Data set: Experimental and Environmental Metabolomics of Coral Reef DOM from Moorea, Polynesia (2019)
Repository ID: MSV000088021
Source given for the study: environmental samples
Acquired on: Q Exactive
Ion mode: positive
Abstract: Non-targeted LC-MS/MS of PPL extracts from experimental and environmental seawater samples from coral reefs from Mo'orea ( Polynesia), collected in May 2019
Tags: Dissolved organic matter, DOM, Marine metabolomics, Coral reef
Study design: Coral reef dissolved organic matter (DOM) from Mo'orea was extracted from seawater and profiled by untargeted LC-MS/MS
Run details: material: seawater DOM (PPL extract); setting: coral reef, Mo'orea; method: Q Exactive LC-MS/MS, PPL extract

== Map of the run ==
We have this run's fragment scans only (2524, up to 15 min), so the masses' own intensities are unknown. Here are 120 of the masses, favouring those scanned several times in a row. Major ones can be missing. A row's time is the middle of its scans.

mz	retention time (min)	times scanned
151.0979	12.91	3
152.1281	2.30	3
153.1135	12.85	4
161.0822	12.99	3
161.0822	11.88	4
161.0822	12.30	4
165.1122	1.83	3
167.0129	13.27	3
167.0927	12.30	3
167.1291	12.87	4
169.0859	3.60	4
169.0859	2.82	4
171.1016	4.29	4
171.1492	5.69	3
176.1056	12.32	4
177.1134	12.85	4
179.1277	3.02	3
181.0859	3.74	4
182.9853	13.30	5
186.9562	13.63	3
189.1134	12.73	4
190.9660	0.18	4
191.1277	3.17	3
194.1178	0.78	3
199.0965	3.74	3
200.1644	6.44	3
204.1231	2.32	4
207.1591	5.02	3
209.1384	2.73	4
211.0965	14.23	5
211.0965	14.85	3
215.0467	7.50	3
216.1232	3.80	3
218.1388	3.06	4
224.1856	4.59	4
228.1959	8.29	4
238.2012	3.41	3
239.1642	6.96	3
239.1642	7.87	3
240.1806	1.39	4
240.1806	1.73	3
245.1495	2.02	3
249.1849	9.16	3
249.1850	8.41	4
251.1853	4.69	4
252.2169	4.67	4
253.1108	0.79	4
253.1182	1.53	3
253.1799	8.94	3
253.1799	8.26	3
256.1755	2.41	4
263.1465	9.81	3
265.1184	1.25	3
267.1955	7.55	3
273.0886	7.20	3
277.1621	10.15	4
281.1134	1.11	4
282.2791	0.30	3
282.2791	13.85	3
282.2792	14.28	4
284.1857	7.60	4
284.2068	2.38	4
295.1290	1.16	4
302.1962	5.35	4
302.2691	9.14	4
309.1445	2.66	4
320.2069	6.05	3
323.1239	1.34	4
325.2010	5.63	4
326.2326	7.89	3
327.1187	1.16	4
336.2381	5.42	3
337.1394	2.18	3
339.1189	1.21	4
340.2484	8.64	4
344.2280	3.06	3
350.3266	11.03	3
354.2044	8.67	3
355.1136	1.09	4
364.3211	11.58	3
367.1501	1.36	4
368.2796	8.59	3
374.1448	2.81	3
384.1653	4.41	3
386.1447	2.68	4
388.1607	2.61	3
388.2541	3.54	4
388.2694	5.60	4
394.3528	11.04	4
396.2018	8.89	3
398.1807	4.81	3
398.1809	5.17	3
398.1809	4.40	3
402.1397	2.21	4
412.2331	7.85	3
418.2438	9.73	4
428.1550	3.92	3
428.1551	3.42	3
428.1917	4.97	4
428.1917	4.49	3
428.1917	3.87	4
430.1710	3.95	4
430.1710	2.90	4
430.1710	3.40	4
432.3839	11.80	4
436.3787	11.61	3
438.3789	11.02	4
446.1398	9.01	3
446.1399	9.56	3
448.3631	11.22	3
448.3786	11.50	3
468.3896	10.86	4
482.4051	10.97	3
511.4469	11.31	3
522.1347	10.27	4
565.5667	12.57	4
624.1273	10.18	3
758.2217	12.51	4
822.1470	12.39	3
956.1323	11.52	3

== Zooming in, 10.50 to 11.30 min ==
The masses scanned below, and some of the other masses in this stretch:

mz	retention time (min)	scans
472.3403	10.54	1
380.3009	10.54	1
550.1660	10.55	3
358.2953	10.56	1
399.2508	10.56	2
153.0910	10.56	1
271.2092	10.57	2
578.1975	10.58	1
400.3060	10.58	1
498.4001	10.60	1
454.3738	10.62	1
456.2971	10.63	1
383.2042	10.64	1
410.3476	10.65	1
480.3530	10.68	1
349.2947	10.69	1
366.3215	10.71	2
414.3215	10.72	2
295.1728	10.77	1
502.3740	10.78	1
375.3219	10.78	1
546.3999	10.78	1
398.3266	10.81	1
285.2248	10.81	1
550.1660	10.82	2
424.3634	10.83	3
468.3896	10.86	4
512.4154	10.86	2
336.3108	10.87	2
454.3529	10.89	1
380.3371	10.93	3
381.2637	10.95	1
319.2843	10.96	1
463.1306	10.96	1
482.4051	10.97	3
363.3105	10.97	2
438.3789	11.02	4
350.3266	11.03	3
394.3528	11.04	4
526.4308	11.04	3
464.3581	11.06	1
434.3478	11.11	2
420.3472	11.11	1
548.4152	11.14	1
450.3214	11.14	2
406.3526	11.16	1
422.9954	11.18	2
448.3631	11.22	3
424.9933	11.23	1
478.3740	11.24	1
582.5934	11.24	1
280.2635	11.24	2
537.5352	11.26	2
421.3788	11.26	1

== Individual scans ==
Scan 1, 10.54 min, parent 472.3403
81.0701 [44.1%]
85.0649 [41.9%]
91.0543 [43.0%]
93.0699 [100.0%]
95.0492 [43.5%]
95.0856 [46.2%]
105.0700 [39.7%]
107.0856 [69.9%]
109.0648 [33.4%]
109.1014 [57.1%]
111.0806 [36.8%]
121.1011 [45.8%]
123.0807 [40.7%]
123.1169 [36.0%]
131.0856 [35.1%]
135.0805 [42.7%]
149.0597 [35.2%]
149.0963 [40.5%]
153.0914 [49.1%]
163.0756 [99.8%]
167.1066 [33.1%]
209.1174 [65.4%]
Ion formula probably C27H47NNaO4+. Another ion of the same compound would help confirm this. (p = 0.70).
Assigned peaks:
- m/z 81.0701 C6H9+
- m/z 85.0649 C5H9O+
- m/z 91.0543 C7H7+
- m/z 93.0699 C7H9+
- m/z 95.0492 C6H7O+
- m/z 95.0856 C7H11+
- m/z 105.0700 C8H9+
- m/z 107.0856 C8H11+
- m/z 109.0648 C7H9O+
- m/z 109.1014 C8H13+
- m/z 111.0806 C7H11O+
- m/z 121.1011 C9H13+
- m/z 123.0807 C8H11O+
- m/z 123.1169 C9H15+
- m/z 131.0856 C10H11+
- m/z 135.0805 C9H11O+
- m/z 149.0597 C9H9O2+
- m/z 149.0963 C10H13O+
- m/z 153.0914 C9H13O2+
- m/z 163.0756 C10H11O2+
- m/z 167.1066 C10H15O2+
- m/z 209.1174 C12H17O3+

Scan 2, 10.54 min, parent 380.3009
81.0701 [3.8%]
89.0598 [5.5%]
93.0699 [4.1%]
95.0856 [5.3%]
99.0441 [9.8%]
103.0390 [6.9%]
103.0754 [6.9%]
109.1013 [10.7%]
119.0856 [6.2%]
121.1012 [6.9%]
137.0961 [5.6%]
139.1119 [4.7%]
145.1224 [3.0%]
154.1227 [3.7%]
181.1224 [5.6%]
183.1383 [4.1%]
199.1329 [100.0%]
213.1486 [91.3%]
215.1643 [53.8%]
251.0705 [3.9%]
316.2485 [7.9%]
Ion C19H42NO6+, likely [M+NH4]+ of C19H38O6; structure open. Some main peaks are unassigned, so the spectrum may be mixed.

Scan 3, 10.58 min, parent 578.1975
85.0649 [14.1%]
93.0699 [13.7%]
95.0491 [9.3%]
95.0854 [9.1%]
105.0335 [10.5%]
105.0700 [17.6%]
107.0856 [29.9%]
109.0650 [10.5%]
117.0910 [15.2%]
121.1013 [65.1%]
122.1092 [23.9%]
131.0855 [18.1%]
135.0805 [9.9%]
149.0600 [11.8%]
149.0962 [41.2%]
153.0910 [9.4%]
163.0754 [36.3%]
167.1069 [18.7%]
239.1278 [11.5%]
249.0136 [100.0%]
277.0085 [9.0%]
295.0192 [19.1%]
Fragments with one fitting formula: 167.1069 C10H15O2+, 153.0910 C9H13O2+, 149.0962 C10H13O+, 135.0805 C9H11O+, 131.0855 C10H11+, 121.1013 C9H13+, 117.0910 C6H13O2+, 109.0650 C7H9O+, 107.0856 C8H11+, 105.0700 C8H9+, 95.0854 C7H11+, 95.0491 C6H7O+, 93.0699 C7H9+, 85.0649 C5H9O+. Tentative formulas, best first: C22H38NNaO13P+, score 0.25.

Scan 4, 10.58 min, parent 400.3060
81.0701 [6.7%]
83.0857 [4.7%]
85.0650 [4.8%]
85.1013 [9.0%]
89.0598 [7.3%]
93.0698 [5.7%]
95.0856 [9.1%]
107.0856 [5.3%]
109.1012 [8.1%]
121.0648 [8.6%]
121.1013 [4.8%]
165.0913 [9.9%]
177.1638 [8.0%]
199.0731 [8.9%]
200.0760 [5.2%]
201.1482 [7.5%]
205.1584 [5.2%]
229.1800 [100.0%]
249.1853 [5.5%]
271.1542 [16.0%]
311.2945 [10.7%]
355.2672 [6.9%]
Ion C22H42NO5+, likely [M+NH4]+ of C22H38O5; structure open. (p = 0.83).
Assigned peaks:
- m/z 81.0701 C6H9+
- m/z 83.0857 C6H11+
- m/z 85.0650 C5H9O+
- m/z 85.1013 C6H13+
- m/z 93.0698 C7H9+
- m/z 95.0856 C7H11+
- m/z 107.0856 C8H11+
- m/z 109.1012 C8H13+
- m/z 121.0648 C8H9O+
- m/z 121.1013 C9H13+
- m/z 165.0913 C10H13O2+
- m/z 177.1638 C13H21+
- m/z 201.1482 C11H21O3+
- m/z 205.1584 C14H21O+
- m/z 229.1800 C13H25O3+
- m/z 271.1542 C14H23O5+
- m/z 311.2945 C20H39O2+

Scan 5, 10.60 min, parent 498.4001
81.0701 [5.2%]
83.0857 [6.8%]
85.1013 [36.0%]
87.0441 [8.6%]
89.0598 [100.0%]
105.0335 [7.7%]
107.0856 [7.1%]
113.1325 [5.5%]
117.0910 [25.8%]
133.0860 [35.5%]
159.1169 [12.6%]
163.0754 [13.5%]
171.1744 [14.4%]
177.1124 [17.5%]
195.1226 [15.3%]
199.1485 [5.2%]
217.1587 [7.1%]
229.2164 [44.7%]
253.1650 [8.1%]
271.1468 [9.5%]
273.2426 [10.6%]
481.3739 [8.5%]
Tentatively CCCCCCCCCCCOCCOCCOCCOCCOCCOCCOCCO or a related isomer (C25H52O8, [M+NH4]+). (p = 0.51).
Assigned peaks:
- m/z 81.0701 C6H9+
- m/z 83.0857 C6H11+
- m/z 85.1013 C6H13+
- m/z 87.0441 C4H7O2+
- m/z 89.0598 C4H9O2+
- m/z 105.0335 C7H5O+
- m/z 107.0856 C8H11+
- m/z 113.1325 C8H17+
- m/z 117.0910 C6H13O2+
- m/z 133.0860 C6H13O3+
- m/z 159.1169 C12H15+
- m/z 163.0754 C10H11O2+
- m/z 171.1744 C11H23O+
- m/z 177.1124 C8H17O4+
- m/z 195.1226 C8H19O5+
- m/z 199.1485 C15H19+
- m/z 217.1587 C15H21O+
- m/z 229.2164 C14H29O2+
- m/z 253.1650 C11H25O6+
- m/z 273.2426 C16H33O3+
- m/z 481.3739 C25H53O8+

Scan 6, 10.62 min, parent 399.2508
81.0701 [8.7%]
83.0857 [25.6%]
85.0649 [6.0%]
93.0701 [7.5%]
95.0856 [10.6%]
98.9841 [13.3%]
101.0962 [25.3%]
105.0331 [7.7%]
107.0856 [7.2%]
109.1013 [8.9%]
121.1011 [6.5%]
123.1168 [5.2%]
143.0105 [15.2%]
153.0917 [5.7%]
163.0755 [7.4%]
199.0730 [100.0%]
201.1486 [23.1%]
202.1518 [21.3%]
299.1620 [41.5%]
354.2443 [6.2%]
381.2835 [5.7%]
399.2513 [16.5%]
Likely Tri(butoxyethyl)phosphate, CCCCOCCOP(=O)(OCCOCCCC)OCCOCCCC (C18H39O7P, [M+H]+). (p = 0.78).
Candidates for C18H39O7P [M+H]+, with the chance of each:
- Tri(butoxyethyl)phosphate, CCCCOCCOP(=O)(OCCOCCCC)OCCOCCCC, p=78%
- none of these, p=22%
Assigned peaks:
- m/z 81.0701 C6H9+
- m/z 83.0857 C6H11+
- m/z 85.0649 C5H9O+
- m/z 93.0701 C7H9+
- m/z 95.0856 C7H11+
- m/z 98.9841 H4O4P+
- m/z 101.0962 C6H13O+ (piece *CCOCCCC)
- m/z 105.0331 C7H5O+
- m/z 107.0856 C8H11+
- m/z 109.1013 C8H13+
- m/z 121.1011 C9H13+
- m/z 123.1168 C9H15+
- m/z 143.0105 C2H8O5P+
- m/z 153.0917 C9H13O2+
- m/z 163.0755 C10H11O2+
- m/z 199.0730 C6H16O5P+
- m/z 201.1486 C11H21O3+
- m/z 299.1620 C12H28O6P+ (piece *OP(=O)(OCCOCCCC)OCCOCCCC)
- m/z 399.2513 C18H40O7P+ precursor

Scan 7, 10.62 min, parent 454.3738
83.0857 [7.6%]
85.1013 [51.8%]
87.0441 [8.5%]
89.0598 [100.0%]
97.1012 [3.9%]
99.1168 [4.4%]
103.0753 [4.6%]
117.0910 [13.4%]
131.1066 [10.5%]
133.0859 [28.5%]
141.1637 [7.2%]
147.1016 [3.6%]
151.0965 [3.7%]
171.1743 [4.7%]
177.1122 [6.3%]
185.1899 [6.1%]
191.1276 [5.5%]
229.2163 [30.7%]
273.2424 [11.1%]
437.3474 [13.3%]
Tentatively CCCCCCCCCCCOCCOCCOCCOCCOCCOCCO or a related isomer (C23H48O7, [M+NH4]+). (p = 0.51). Class: Organooxygen compounds.
Assigned peaks:
- m/z 83.0857 C6H11+
- m/z 85.1013 C6H13+
- m/z 87.0441 C4H7O2+
- m/z 89.0598 C4H9O2+
- m/z 99.1168 C7H15+
- m/z 103.0753 C5H11O2+
- m/z 117.0910 C6H13O2+
- m/z 131.1066 C7H15O2+
- m/z 133.0859 C6H13O3+
- m/z 141.1637 C10H21+
- m/z 171.1743 C11H23O+
- m/z 177.1122 C8H17O4+
- m/z 185.1899 C12H25O+
- m/z 191.1276 C9H19O4+
- m/z 229.2163 C14H29O2+
- m/z 437.3474 C23H49O7+

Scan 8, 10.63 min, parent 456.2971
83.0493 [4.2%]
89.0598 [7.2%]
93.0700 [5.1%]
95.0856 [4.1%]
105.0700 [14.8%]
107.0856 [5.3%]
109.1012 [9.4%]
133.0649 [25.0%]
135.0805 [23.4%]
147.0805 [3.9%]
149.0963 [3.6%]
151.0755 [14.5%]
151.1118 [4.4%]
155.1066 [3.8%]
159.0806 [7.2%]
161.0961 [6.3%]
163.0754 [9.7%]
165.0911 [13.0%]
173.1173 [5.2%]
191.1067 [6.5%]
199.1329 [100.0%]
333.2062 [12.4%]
Ion formula probably C24H42NO7+. This scan alone may not settle the call. (p = 0.68).
Assigned peaks:
- m/z 83.0493 C5H7O+
- m/z 93.0700 C7H9+
- m/z 95.0856 C7H11+
- m/z 105.0700 C8H9+
- m/z 107.0856 C8H11+
- m/z 109.1012 C8H13+
- m/z 133.0649 C9H9O+
- m/z 135.0805 C9H11O+
- m/z 151.0755 C9H11O2+
- m/z 151.1118 C10H15O+
- m/z 159.0806 C11H11O+
- m/z 161.0961 C11H13O+
- m/z 163.0754 C10H11O2+
- m/z 165.0911 C10H13O2+
- m/z 173.1173 C9H17O3+
- m/z 191.1067 C12H15O2+
- m/z 199.1329 C11H19O3+

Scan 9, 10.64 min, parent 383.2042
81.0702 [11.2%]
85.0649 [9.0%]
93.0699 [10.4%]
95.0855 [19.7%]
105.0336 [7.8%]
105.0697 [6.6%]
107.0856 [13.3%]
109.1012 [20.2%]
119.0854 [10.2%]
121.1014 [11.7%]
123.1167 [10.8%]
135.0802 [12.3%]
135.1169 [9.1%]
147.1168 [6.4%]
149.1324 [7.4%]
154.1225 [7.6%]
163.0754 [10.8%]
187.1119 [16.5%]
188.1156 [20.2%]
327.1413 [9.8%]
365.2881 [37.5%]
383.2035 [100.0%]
Ion formula probably C18H32NaO7+. This scan alone may not settle the call. (p = 0.86).
Assigned peaks:
- m/z 81.0702 C6H9+
- m/z 85.0649 C5H9O+
- m/z 93.0699 C7H9+
- m/z 95.0855 C7H11+
- m/z 105.0336 C7H5O+
- m/z 105.0697 C8H9+
- m/z 107.0856 C8H11+
- m/z 109.1012 C8H13+
- m/z 119.0854 C9H11+
- m/z 121.1014 C9H13+
- m/z 123.1167 C9H15+
- m/z 135.0802 C9H11O+
- m/z 135.1169 C10H15+
- m/z 147.1168 C11H15+
- m/z 149.1324 C11H17+
- m/z 163.0754 C10H11O2+
- m/z 187.1119 C13H15O+
- m/z 327.1413 C14H24NaO7+
- m/z 383.2035 C18H32NaO7+ precursor

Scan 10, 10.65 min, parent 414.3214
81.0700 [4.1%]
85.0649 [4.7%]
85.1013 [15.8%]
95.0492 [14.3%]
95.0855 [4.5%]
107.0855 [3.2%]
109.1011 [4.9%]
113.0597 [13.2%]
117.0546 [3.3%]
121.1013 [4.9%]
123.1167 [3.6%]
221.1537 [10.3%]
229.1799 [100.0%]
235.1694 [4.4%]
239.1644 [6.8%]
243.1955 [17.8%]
Ion formula probably C23H44NO5+. (p = 0.85).
Assigned peaks:
- m/z 81.0700 C6H9+
- m/z 85.0649 C5H9O+
- m/z 85.1013 C6H13+
- m/z 95.0492 C6H7O+
- m/z 95.0855 C7H11+
- m/z 109.1011 C8H13+
- m/z 113.0597 C6H9O2+
- m/z 121.1013 C9H13+
- m/z 221.1537 C14H21O2+
- m/z 229.1799 C13H25O3+
- m/z 239.1644 C14H23O3+
- m/z 243.1955 C14H27O3+

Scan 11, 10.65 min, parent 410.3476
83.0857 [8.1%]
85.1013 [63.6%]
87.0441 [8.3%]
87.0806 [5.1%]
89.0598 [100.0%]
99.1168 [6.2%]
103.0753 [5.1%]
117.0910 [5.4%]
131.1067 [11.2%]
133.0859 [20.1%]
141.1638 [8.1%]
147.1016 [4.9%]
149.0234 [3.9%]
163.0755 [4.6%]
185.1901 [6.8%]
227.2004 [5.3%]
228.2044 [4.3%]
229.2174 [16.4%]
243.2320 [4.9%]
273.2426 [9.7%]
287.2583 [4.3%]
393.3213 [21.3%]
Tentatively 2-[2-[2-[2-(2-undecoxyethoxy)ethoxy]ethoxy]ethoxy]ethanol, CCCCCCCCCCCOCCOCCOCCOCCOCCO or a related isomer (C21H44O6, [M+NH4]+). (p = 0.51).
Assigned peaks:
- m/z 83.0857 C6H11+
- m/z 85.1013 C6H13+
- m/z 87.0441 C4H7O2+
- m/z 87.0806 C5H11O+
- m/z 99.1168 C7H15+
- m/z 103.0753 C5H11O2+
- m/z 117.0910 C6H13O2+
- m/z 131.1067 C7H15O2+
- m/z 141.1638 C10H21+
- m/z 147.1016 C7H15O3+
- m/z 185.1901 C12H25O+
- m/z 393.3213 C21H45O6+

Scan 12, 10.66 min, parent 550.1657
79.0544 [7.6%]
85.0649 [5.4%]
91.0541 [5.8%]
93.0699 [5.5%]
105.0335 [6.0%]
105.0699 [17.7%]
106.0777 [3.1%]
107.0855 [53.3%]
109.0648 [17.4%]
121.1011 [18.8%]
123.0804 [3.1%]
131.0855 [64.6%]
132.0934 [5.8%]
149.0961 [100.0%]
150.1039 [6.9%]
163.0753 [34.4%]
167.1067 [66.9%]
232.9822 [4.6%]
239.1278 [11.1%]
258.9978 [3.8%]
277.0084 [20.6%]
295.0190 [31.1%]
Fragments with one fitting formula: 167.1067 C10H15O2+, 149.0961 C10H13O+, 131.0855 C10H11+, 121.1011 C9H13+, 109.0648 C7H9O+, 107.0855 C8H11+, 105.0699 C8H9+, 93.0699 C7H9+, 91.0541 C7H7+, 85.0649 C5H9O+, 79.0544 C6H7+.

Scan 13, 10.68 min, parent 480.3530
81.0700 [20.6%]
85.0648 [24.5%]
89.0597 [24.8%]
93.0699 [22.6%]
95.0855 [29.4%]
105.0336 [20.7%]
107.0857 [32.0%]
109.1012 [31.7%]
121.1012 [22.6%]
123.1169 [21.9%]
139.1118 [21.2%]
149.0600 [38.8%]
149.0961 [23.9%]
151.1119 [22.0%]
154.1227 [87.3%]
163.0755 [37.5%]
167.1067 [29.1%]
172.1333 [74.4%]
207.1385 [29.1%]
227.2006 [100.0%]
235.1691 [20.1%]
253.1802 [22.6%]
Ion formula probably C24H50NO8+. Another ion of the same compound would help confirm this. (p = 0.62).
Assigned peaks:
- m/z 81.0700 C6H9+
- m/z 85.0648 C5H9O+
- m/z 89.0597 C4H9O2+
- m/z 93.0699 C7H9+
- m/z 95.0855 C7H11+
- m/z 105.0336 C7H5O+
- m/z 107.0857 C8H11+
- m/z 109.1012 C8H13+
- m/z 121.1012 C9H13+
- m/z 123.1169 C9H15+
- m/z 139.1118 C9H15O+
- m/z 149.0600 C9H9O2+
- m/z 149.0961 C10H13O+
- m/z 151.1119 C10H15O+
- m/z 154.1227 C9H16NO+
- m/z 163.0755 C10H11O2+
- m/z 167.1067 C10H15O2+
- m/z 172.1333 C9H18NO2+
- m/z 207.1385 C13H19O2+
- m/z 227.2006 C14H27O2+
- m/z 235.1691 C15H23O2+
- m/z 253.1802 C15H25O3+

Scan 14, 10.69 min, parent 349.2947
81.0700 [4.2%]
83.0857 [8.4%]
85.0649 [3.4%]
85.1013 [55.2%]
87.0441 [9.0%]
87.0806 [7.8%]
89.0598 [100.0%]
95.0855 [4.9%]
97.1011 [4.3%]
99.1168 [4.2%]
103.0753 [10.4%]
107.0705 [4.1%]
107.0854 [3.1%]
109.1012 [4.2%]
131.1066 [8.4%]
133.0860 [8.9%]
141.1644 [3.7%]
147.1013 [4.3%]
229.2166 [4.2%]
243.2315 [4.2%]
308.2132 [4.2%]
Ion C19H41O5+, likely [M+H]+ of C19H40O5; structure open. (p = 0.96). Class: Organooxygen compounds.
Candidates for C19H40O5 [M+H]+, with the chance of each:
- CCCCCCCCCCOCCOCCOCCOCC(C)O (in silico), p=8%
- CCCCCCCCCCOCC(C)OCCOCCOCCO (in silico), p=3%
- CCCCCCCCCCOCCOCCOCCOCCCO (in silico), p=3%
- none of these, p=86%
Assigned peaks:
- m/z 81.0700 C6H9+
- m/z 83.0857 C6H11+
- m/z 85.1013 C6H13+
- m/z 87.0441 C4H7O2+
- m/z 87.0806 C5H11O+
- m/z 95.0855 C7H11+
- m/z 97.1011 C7H13+
- m/z 99.1168 C7H15+
- m/z 103.0753 C5H11O2+
- m/z 107.0705 C4H11O3+
- m/z 109.1012 C8H13+
- m/z 131.1066 C7H15O2+
- m/z 147.1013 C7H15O3+
- m/z 229.2166 C14H29O2+
- m/z 243.2315 C15H31O2+

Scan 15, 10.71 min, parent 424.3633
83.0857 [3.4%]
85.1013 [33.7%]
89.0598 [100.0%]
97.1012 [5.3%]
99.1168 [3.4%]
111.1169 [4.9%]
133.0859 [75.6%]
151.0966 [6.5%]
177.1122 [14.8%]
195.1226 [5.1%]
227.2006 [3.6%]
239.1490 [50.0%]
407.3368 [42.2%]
[M+NH4]+ of C22H46O6; probably Laureth-5, CCCCCCCCCCCCOCCOCCOCCOCCOCCO or a near isomer. (p = 0.82).
Assigned peaks:
- m/z 85.1013 C6H13+
- m/z 97.1012 C7H13+
- m/z 111.1169 C8H15+
- m/z 151.0966 C6H15O4+
- m/z 195.1226 C8H19O5+
- m/z 239.1490 C10H23O6+
- m/z 407.3368 C22H47O6+

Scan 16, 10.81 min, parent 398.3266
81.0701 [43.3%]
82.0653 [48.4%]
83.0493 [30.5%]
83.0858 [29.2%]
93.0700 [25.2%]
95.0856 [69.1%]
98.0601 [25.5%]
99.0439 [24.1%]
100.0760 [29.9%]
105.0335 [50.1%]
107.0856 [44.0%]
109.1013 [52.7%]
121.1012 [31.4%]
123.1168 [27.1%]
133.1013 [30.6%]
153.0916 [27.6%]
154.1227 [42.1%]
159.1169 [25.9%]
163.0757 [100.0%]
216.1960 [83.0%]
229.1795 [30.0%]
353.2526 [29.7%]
Ion formula probably C23H44NO4+. (p = 0.72).
Assigned peaks:
- m/z 81.0701 C6H9+
- m/z 82.0653 C5H8N+
- m/z 83.0493 C5H7O+
- m/z 83.0858 C6H11+
- m/z 93.0700 C7H9+
- m/z 95.0856 C7H11+
- m/z 98.0601 C5H8NO+
- m/z 99.0439 C5H7O2+
- m/z 100.0760 C5H10NO+
- m/z 105.0335 C7H5O+
- m/z 107.0856 C8H11+
- m/z 109.1013 C8H13+
- m/z 121.1012 C9H13+
- m/z 123.1168 C9H15+
- m/z 133.1013 C10H13+
- m/z 153.0916 C9H13O2+
- m/z 154.1227 C9H16NO+
- m/z 159.1169 C12H15+
- m/z 163.0757 C10H11O2+
- m/z 216.1960 C12H26NO2+
- m/z 229.1795 C13H25O3+

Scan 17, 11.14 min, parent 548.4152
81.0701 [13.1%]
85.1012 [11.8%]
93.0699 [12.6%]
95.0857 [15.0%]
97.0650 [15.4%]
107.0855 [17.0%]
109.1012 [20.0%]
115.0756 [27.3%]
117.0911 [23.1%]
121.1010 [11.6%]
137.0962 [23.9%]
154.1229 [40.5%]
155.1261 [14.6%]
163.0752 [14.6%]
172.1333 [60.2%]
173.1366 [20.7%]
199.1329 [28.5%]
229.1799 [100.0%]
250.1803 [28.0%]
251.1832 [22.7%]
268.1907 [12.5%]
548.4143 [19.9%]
Ion formula probably C27H59NNaO8+. Another ion of the same compound would help confirm this. (p = 0.64).
Assigned peaks:
- m/z 81.0701 C6H9+
- m/z 85.1012 C6H13+
- m/z 93.0699 C7H9+
- m/z 95.0857 C7H11+
- m/z 97.0650 C6H9O+
- m/z 107.0855 C8H11+
- m/z 109.1012 C8H13+
- m/z 115.0756 C6H11O2+
- m/z 117.0911 C6H13O2+
- m/z 121.1010 C9H13+
- m/z 137.0962 C9H13O+
- m/z 154.1229 C9H16NO+
- m/z 163.0752 C10H11O2+
- m/z 172.1333 C9H18NO2+
- m/z 199.1329 C11H19O3+
- m/z 229.1799 C13H25O3+
- m/z 250.1803 C15H24NO2+
- m/z 268.1907 C15H26NO3+
- m/z 548.4143 C27H59NNaO8+ precursor

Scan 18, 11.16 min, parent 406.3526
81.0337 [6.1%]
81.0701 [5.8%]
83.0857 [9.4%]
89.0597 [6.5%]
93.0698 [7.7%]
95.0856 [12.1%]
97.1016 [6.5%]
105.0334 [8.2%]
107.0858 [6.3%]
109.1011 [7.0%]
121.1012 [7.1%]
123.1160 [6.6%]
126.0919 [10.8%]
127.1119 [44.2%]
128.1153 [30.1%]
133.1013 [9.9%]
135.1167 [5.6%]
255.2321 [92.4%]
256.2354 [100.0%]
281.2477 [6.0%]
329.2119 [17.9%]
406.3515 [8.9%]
Ion formula probably C22H48NO5+. Another ion of the same compound would help confirm this. Some main peaks are unassigned, so the spectrum may be mixed.

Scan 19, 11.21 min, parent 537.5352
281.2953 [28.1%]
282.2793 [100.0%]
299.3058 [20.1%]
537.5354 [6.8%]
[M+H]+ of C34H68N2O2; probably N-[2-(hexadecanoylamino)ethyl]hexadecanamide, CCCCCCCCCCCCCCCC(=O)NCCNC(=O)CCCCCCCCCCCCCCC or a near isomer. (p = 0.73).
Assigned peaks:
- m/z 281.2953 C18H37N2+
- m/z 282.2793 C18H36NO+
- m/z 299.3058 C18H39N2O+
- m/z 537.5354 C34H69N2O2+ precursor

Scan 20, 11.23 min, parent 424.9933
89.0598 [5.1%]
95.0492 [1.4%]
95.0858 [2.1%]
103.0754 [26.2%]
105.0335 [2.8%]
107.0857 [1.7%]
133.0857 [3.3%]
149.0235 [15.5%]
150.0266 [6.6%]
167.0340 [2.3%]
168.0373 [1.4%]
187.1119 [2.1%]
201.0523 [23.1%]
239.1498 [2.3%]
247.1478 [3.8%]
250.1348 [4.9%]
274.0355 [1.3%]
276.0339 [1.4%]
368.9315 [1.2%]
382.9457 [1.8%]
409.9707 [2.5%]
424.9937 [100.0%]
Fragments with one fitting formula: 133.0857 C6H13O3+, 107.0857 C8H11+, 103.0754 C5H11O2+, 95.0858 C7H11+, 95.0492 C6H7O+, 89.0598 C4H9O2+. Commonly read as 89.0598 (polyethylene glycol unit), though other structures fit.

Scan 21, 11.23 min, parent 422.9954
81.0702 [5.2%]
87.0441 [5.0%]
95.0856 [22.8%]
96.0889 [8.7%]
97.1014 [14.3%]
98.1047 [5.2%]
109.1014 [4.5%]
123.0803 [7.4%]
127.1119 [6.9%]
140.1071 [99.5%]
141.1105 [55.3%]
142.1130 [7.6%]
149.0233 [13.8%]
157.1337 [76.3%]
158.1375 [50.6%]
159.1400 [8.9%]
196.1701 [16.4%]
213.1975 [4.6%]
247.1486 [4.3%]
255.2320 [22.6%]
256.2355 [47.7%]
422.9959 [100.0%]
Fragments with one fitting formula: 157.1337 C8H17N2O+, 140.1071 C8H14NO+, 127.1119 C8H15O+, 123.0803 C8H11O+, 97.1014 C7H13+, 95.0856 C7H11+, 81.0702 C6H9+.

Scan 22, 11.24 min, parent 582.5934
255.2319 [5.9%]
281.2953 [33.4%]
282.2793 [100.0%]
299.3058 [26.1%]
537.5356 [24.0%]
Ion C36H76N3O2+, likely [M+NH4]+ of C36H72N2O2; structure open. (p = 0.76).
Candidates for C36H72N2O2 [M+NH4]+, with the chance of each:
- N-[2-(hexadecanoylamino)ethyl]octadecanamide, CCCCCCCCCCCCCCCCCC(=O)NCCNC(=O)CCCCCCCCCCCCCCC, p=61%
- none of these, p=39%
Assigned peaks:
- m/z 255.2319 C16H31O2+
- m/z 281.2953 C18H37N2+
- m/z 282.2793 C18H36NO+
- m/z 299.3058 C18H39N2O+
- m/z 537.5356 C34H69N2O2+

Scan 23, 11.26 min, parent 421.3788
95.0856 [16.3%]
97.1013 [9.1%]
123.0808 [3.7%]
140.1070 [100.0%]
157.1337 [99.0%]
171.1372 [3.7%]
Ion formula probably C26H49N2O2+. (p = 0.69).
Assigned peaks:
- m/z 95.0856 C7H11+
- m/z 97.1013 C7H13+
- m/z 140.1070 C8H14NO+
- m/z 157.1337 C8H17N2O+

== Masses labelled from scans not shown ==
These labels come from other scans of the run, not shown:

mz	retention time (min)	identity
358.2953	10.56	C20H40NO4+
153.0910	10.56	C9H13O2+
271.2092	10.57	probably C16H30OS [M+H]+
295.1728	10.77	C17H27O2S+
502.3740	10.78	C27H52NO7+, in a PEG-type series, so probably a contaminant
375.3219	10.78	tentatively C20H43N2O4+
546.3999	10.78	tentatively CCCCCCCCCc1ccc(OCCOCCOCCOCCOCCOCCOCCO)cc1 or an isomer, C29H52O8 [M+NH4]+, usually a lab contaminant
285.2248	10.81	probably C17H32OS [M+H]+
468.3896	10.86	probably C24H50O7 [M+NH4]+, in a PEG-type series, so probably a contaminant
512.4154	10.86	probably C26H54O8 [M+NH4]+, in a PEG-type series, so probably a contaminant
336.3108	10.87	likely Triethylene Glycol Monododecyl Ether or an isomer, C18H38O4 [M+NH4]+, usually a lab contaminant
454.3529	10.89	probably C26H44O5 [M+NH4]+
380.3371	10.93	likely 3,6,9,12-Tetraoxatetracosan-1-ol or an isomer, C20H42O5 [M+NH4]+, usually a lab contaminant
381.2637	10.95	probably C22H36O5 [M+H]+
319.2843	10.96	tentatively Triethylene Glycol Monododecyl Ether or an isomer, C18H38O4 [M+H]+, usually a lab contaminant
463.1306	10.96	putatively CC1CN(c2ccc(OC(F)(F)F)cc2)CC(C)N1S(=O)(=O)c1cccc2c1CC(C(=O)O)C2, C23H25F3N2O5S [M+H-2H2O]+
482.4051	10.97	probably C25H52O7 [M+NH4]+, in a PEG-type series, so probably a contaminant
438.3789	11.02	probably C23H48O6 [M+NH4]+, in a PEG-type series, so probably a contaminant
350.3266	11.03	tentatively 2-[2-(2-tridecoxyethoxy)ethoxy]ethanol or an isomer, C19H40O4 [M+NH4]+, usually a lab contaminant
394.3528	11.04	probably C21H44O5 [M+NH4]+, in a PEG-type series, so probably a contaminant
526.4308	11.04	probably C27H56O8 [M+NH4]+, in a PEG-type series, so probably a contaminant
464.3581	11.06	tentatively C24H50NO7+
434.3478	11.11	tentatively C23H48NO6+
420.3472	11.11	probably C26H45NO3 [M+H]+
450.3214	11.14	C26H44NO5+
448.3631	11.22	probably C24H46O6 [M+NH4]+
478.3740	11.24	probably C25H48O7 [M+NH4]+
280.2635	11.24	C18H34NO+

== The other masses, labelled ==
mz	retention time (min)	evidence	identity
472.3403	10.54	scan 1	tentatively C27H47NNaO4+
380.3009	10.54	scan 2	probably C19H38O6 [M+NH4]+ (the spectrum may be mixed)
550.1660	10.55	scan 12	unlabelled
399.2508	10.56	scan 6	likely Tri(butoxyethyl)phosphate, C18H39O7P [M+H]+, usually a lab contaminant
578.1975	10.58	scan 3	unlabelled
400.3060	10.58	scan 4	probably C22H38O5 [M+NH4]+
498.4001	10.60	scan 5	tentatively CCCCCCCCCCCOCCOCCOCCOCCOCCOCCOCCO or an isomer, C25H52O8 [M+NH4]+, usually a lab contaminant
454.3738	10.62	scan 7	tentatively CCCCCCCCCCCOCCOCCOCCOCCOCCOCCO or an isomer, C23H48O7 [M+NH4]+, usually a lab contaminant
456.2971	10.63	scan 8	tentatively C24H42NO7+
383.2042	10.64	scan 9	tentatively C18H32NaO7+
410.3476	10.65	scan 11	tentatively 2-[2-[2-[2-(2-undecoxyethoxy)ethoxy]ethoxy]ethoxy]ethanol or an isomer, C21H44O6 [M+NH4]+, usually a lab contaminant
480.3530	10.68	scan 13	tentatively C24H50NO8+
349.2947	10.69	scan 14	probably C19H40O5 [M+H]+
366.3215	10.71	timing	probably [M+NH4]+ of the molecule that gives 349.2947 (C19H40O5)
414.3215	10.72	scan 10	tentatively C23H44NO5+, in a PEG-type series, so probably a contaminant
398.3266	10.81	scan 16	tentatively C23H44NO4+
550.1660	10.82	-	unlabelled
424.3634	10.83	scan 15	likely Laureth-5 or an isomer, C22H46O6 [M+NH4]+, usually a lab contaminant
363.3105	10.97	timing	probably [M+H]+ of the molecule that gives 380.3371 (likely 3,6,9,12-Tetraoxatetracosan-1-ol or an isomer), usually a lab contaminant
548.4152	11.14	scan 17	tentatively C27H59NNaO8+
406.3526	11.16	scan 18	tentatively C22H48NO5+ (the spectrum may be mixed)
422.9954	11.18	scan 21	unlabelled
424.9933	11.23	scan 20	unlabelled
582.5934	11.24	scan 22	probably C36H72N2O2 [M+NH4]+
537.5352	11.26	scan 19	likely N-[2-(hexadecanoylamino)ethyl]hexadecanamide or an isomer, C34H68N2O2 [M+H]+, usually a lab contaminant
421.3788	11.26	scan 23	tentatively C26H49N2O2+

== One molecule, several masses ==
- At 10.69 min, 2 masses probably come from one molecule, C19H40O5: 349.2947 [M+H]+ and 366.3215 [M+NH4]+.
- At 10.93 min, 2 masses probably come from one molecule, likely 3,6,9,12-Tetraoxatetracosan-1-ol or an isomer (C20H42O5), usually a lab contaminant: 380.3371 [M+NH4]+ and 363.3105 [M+H]+.